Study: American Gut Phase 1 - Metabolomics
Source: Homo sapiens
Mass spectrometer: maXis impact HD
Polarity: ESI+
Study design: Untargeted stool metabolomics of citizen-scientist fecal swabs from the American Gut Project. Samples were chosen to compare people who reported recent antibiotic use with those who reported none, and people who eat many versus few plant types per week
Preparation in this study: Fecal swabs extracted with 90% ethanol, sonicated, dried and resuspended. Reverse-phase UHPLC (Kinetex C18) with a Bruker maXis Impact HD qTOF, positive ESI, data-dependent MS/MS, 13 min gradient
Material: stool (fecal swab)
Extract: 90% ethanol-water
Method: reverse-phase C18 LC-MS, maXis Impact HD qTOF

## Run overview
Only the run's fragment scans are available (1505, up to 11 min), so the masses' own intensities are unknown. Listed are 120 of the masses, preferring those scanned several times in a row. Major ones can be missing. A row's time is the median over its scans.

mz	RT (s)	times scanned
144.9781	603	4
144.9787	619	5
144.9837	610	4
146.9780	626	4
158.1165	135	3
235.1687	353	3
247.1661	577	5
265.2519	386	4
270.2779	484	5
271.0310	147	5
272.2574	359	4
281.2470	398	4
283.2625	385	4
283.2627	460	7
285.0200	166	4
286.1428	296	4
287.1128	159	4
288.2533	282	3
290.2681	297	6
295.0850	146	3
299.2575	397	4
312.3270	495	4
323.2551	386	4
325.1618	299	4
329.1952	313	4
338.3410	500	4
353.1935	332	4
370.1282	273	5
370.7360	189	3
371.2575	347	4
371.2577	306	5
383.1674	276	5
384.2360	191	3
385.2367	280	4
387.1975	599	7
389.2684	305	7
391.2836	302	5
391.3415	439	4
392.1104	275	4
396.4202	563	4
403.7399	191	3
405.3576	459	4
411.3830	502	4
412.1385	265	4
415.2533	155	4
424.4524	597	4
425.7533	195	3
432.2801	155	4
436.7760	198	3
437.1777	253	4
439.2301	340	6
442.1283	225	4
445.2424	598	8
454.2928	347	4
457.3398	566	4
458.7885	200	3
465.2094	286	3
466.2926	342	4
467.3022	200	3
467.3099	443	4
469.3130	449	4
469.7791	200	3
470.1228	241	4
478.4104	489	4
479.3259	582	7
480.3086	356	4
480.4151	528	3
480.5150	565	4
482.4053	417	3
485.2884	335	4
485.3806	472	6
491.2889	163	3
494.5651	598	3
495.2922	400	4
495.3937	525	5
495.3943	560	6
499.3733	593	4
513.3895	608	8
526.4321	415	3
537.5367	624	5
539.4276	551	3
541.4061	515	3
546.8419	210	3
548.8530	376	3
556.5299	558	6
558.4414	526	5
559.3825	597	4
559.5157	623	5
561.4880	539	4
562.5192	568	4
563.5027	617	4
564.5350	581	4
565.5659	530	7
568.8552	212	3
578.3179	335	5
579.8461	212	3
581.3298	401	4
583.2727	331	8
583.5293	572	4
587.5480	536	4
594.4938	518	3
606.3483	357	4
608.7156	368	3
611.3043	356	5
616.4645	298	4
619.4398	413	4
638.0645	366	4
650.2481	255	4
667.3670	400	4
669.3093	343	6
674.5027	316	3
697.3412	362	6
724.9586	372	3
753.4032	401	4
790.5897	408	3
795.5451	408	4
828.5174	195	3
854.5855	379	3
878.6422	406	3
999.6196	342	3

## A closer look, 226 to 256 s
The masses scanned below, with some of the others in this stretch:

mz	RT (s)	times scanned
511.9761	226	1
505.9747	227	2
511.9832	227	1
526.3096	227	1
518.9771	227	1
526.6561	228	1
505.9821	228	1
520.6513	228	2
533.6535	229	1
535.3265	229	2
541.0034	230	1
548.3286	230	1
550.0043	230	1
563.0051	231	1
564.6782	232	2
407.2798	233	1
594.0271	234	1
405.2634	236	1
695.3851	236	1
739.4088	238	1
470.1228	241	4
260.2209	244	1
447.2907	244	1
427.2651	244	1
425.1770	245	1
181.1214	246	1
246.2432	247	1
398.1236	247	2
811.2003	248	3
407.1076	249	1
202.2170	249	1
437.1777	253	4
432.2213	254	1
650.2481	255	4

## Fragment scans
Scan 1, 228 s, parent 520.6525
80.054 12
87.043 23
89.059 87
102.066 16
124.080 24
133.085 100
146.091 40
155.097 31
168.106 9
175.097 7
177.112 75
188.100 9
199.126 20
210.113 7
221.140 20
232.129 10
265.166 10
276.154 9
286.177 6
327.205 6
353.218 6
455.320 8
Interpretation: Fragments with one fitting formula: 146.091 C5H12N3O2+, 89.059 C4H9O2+, 87.043 C4H7O2+.

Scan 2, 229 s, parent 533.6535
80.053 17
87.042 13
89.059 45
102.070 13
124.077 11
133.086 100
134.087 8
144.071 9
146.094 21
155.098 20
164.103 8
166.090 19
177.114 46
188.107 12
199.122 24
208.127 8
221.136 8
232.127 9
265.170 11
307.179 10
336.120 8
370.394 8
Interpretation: Fragments with one fitting formula: 89.059 C4H9O2+.

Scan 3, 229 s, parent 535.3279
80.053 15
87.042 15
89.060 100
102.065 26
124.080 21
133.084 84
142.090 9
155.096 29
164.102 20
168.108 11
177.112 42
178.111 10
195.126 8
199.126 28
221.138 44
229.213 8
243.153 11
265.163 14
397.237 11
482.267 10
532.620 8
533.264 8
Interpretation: Best ion formula, uncertain: C30H47O8+. A better scan would help confirm this. Some main peaks are unassigned, so the spectrum may be mixed.

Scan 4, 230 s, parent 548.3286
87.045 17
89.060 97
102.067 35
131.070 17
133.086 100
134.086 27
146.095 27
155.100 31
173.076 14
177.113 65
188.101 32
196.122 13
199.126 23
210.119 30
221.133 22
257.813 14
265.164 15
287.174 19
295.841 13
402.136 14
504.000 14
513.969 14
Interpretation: Fragments with one fitting formula: 133.086 C6H13O3+, 89.060 C4H9O2+, 87.045 C4H7O2+.

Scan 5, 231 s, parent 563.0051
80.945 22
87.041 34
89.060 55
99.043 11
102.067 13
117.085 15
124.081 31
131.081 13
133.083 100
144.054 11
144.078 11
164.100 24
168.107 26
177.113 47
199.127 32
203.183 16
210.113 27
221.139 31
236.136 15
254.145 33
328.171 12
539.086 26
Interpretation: Fragments with one fitting formula: 131.081 C5H11N2O2+, 89.060 C4H9O2+.

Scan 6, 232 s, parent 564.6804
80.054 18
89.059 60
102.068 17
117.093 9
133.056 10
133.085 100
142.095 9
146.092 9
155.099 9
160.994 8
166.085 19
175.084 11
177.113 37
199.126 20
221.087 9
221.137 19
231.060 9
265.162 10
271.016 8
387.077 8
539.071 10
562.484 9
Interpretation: Fragments with one fitting formula: 89.059 C4H9O2+.

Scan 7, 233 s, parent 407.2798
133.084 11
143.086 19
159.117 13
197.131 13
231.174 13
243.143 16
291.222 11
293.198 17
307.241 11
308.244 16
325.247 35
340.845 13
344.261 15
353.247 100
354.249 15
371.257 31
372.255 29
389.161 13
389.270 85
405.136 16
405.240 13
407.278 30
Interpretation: Likely formula C24H38O5 ([M+H]+, ion C24H39O5+). Likely class: Steroids and steroid derivatives.
Structure candidates for C24H38O5 [M+H]+, most likely first:
3-alpha-7-beta-12-keto, CC(CCC(=O)O)C1CCC2C3C(O)CC4CC(O)CCC4(C)C3CC(=O)C12C, p=0.10
7-Ketodeoxycholic acid, CC(CCC(=O)O)C1CCC2C3C(=O)CC4CC(O)CCC4(C)C3CC(O)C12C, p=0.08
CC1CC(=O)C(C)(CCC(=O)O)C2CCC3(C)C(C(C)CCC(=O)O)CCC3C12, p=0.06
something else, p=0.76

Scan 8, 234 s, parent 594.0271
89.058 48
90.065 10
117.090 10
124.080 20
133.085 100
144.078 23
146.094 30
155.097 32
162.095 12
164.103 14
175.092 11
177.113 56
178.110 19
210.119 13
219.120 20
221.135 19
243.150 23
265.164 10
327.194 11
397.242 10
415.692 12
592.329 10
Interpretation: Best ion formula, uncertain: C25H20BrF3N3O4S+. Another ion of the same compound would help confirm this.

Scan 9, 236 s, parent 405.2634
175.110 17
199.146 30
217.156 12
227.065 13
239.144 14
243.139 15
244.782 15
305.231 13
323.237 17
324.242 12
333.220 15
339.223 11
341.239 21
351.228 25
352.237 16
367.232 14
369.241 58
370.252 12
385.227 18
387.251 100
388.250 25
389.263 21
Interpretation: Likely formula C24H36O5 ([M+H]+, ion C24H37O5+).

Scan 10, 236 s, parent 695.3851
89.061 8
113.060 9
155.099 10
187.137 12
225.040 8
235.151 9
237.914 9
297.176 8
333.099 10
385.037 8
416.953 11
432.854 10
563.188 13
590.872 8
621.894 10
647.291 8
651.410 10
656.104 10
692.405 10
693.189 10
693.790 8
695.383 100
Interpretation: Best ion formula, uncertain: C31H60NaO15+. Another ion of the same compound would help confirm this.

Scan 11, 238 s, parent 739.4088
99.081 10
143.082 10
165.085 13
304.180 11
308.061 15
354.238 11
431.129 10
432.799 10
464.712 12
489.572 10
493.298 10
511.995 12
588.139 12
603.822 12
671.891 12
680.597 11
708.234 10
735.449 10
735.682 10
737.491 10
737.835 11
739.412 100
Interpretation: Ion formula C33H64NaO16+; adduct and structure open. Another ion of the same compound would help confirm this.

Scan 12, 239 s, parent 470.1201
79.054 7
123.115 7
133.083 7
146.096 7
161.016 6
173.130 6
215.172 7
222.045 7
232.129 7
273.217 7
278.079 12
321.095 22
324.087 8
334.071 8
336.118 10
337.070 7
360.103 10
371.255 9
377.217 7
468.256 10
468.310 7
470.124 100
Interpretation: Fragments with one fitting formula: 146.096 C10H12N+, 79.054 C6H7+.

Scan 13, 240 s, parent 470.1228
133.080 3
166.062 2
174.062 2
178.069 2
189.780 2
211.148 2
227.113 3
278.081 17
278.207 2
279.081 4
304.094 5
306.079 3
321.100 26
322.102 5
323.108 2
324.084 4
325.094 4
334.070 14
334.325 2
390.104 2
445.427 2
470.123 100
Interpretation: Ranked ion formulas (unconfirmed): C19H24N3O9S+, score 0.09.

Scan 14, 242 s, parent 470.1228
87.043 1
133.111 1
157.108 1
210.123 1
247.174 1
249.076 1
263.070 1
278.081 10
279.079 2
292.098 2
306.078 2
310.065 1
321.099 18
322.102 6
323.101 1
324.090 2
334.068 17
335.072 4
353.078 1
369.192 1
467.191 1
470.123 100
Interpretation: Ranked ion formulas (unconfirmed): C19H24N3O9S+, score 0.11. Fragments with one fitting formula: 87.043 C4H7O2+.

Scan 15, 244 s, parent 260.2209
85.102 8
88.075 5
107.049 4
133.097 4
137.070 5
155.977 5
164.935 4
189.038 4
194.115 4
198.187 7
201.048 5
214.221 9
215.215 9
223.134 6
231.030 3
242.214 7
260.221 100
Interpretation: Best ion formula, uncertain: C14H30NO3+. A better scan would help confirm this.

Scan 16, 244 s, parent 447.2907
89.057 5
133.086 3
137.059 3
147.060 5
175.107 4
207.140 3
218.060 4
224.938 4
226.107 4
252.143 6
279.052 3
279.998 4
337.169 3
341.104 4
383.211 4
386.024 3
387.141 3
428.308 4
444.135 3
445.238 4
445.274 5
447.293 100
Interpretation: Best ion formula, uncertain: C21H44NaO8+. Another ion of the same compound would help confirm this.

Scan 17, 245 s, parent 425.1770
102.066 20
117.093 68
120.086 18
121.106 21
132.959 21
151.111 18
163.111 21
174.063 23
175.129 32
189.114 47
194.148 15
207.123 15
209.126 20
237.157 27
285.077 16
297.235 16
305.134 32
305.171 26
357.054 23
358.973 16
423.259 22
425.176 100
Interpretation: Best ion formula, uncertain: C19H30NaO9+. A better scan would help confirm this. Some main peaks are unassigned, so the spectrum may be mixed.

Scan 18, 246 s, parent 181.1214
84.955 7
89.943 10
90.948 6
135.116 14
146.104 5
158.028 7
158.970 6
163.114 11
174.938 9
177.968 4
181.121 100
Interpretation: [M+H]+ of C11H16O2; best candidate, uncertain: Dihydroactinidiolide, CC1(C)CCCC2(C)OC(=O)C=C12.

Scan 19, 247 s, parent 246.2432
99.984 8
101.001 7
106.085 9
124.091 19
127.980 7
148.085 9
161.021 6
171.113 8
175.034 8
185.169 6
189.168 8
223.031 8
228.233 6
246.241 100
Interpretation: Best ion formula, uncertain: C14H32NO2+.

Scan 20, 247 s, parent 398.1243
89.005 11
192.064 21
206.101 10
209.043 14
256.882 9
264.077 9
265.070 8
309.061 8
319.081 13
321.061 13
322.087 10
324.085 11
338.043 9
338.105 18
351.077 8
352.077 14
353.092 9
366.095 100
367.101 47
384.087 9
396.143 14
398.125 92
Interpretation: Best ion formula, uncertain: C21H20NO7+.

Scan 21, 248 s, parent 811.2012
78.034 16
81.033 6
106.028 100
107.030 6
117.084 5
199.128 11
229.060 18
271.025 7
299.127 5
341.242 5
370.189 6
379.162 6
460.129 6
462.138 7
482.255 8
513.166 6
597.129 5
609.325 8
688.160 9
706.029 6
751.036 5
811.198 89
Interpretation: Likely formula C42H30N6O12 ([M+H]+, ion C42H31N6O12+). Likely class: Carboxylic acids and derivatives.
Structure candidates for C42H30N6O12 [M+H]+, most likely first:
inositol hexanicotinate, O=C(OC1C(OC(=O)c2cccnc2)C(OC(=O)c2cccnc2)C(OC(=O)c2cccnc2)C(OC(=O)c2cccnc2)C1OC(=O)c1cccnc1)c1cccnc1, p=0.47
O=C(OC1C(OC(=O)c2cccnc2)C(OC(=O)c2cccnc2)C(OC(=O)c2ccccn2)C(OC(=O)c2cccnc2)C1OC(=O)c1cccnc1)c1cccnc1, p=0.18
O=C(OC1C(OC(=O)c2cccnc2)C(OC(=O)c2cccnc2)C(OC(=O)c2cccnc2)C(OC(=O)c2cccnc2)C1OC(=O)c1cccnc1)c1ccncc1, p=0.10
something else, p=0.25

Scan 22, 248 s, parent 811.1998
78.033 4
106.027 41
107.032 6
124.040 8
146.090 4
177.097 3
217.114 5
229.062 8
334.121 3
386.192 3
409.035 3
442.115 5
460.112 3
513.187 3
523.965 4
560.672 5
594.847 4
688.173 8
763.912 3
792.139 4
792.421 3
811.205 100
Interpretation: Fragments with one fitting formula: 124.040 C6H6NO2+, 78.033 C5H4N+.

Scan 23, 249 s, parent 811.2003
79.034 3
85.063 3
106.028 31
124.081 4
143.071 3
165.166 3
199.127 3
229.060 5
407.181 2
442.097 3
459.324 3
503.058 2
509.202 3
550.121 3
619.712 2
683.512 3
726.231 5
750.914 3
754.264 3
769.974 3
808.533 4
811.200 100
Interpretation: Likely formula C42H30N6O12 ([M+H]+, ion C42H31N6O12+). Likely class: Carboxylic acids and derivatives.
Structure candidates for C42H30N6O12 [M+H]+, most likely first:
inositol hexanicotinate, O=C(OC1C(OC(=O)c2cccnc2)C(OC(=O)c2cccnc2)C(OC(=O)c2cccnc2)C(OC(=O)c2cccnc2)C1OC(=O)c1cccnc1)c1cccnc1, p=0.47
O=C(OC1C(OC(=O)c2cccnc2)C(OC(=O)c2cccnc2)C(OC(=O)c2cccnc2)C(OC(=O)c2cccnc2)C1OC(=O)c1cccnc1)c1ccncc1, p=0.17
O=C(OC1C(OC(=O)c2cccnc2)C(OC(=O)c2cccnc2)C(OC(=O)c2ccccn2)C(OC(=O)c2cccnc2)C1OC(=O)c1cccnc1)c1cccnc1, p=0.11
something else, p=0.25

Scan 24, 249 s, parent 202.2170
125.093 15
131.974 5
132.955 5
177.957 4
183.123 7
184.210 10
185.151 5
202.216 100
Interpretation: Ion formula C12H28NO+; adduct and structure open. A better scan would help confirm this.

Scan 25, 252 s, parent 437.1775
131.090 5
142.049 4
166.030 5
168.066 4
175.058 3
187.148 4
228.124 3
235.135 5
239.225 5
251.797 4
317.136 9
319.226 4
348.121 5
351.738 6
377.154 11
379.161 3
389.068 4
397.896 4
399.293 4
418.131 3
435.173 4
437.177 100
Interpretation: Ion formula C20H30NaO9+; adduct and structure open. A better scan would help confirm this.

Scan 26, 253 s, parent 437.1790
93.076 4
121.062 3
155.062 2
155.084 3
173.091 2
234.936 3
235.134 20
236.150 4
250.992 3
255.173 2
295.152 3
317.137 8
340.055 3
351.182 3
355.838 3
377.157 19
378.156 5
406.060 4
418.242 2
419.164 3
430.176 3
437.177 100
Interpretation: Ion formula C20H30NaO9+; adduct and structure open. A better scan would help confirm this.

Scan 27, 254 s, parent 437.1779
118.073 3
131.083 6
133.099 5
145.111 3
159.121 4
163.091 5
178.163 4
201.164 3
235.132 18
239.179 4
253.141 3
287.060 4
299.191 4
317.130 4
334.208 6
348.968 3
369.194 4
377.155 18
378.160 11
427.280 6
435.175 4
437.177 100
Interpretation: Ion formula C20H30NaO9+; adduct and structure open.

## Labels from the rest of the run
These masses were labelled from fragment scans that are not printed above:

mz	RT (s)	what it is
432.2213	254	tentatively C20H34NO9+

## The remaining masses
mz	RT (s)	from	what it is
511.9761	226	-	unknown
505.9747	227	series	likely an ethoxylated polymer, in a series with steps of C2H4O
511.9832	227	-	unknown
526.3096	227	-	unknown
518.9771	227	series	likely an ethoxylated polymer, in a series with steps of C2H4O
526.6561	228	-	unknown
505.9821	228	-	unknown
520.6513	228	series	likely an ethoxylated polymer, in a series with steps of C2H4O
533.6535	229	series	likely an ethoxylated polymer, in a series with steps of C2H4O
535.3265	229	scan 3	tentatively C30H47O8+ (the spectrum may be mixed), in a PEG-type series, so probably a contaminant
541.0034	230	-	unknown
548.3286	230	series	likely an ethoxylated polymer, in a series with steps of C2H4O
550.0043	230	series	likely an ethoxylated polymer, in a series with steps of C2H4O
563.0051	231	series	likely an ethoxylated polymer, in a series with steps of C2H4O
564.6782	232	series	likely an ethoxylated polymer, in a series with steps of C2H4O
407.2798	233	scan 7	probably C24H38O5 [M+H]+
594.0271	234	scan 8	tentatively C25H20BrF3N3O4S+
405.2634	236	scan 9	probably C24H36O5 [M+H]+
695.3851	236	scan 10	tentatively C31H60NaO15+
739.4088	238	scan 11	probably C33H64NaO16+
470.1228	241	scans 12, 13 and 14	unknown
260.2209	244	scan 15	tentatively C14H30NO3+
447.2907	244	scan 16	tentatively C21H44NaO8+
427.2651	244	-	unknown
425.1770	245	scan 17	tentatively C19H30NaO9+ (the spectrum may be mixed)
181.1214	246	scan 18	tentatively Dihydroactinidiolide, C11H16O2 [M+H]+
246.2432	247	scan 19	tentatively C14H32NO2+
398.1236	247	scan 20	tentatively C21H20NO7+
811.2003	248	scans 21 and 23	probably C42H30N6O12 [M+H]+
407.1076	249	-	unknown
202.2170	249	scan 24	probably C12H28NO+
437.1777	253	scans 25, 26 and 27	probably C20H30NaO9+
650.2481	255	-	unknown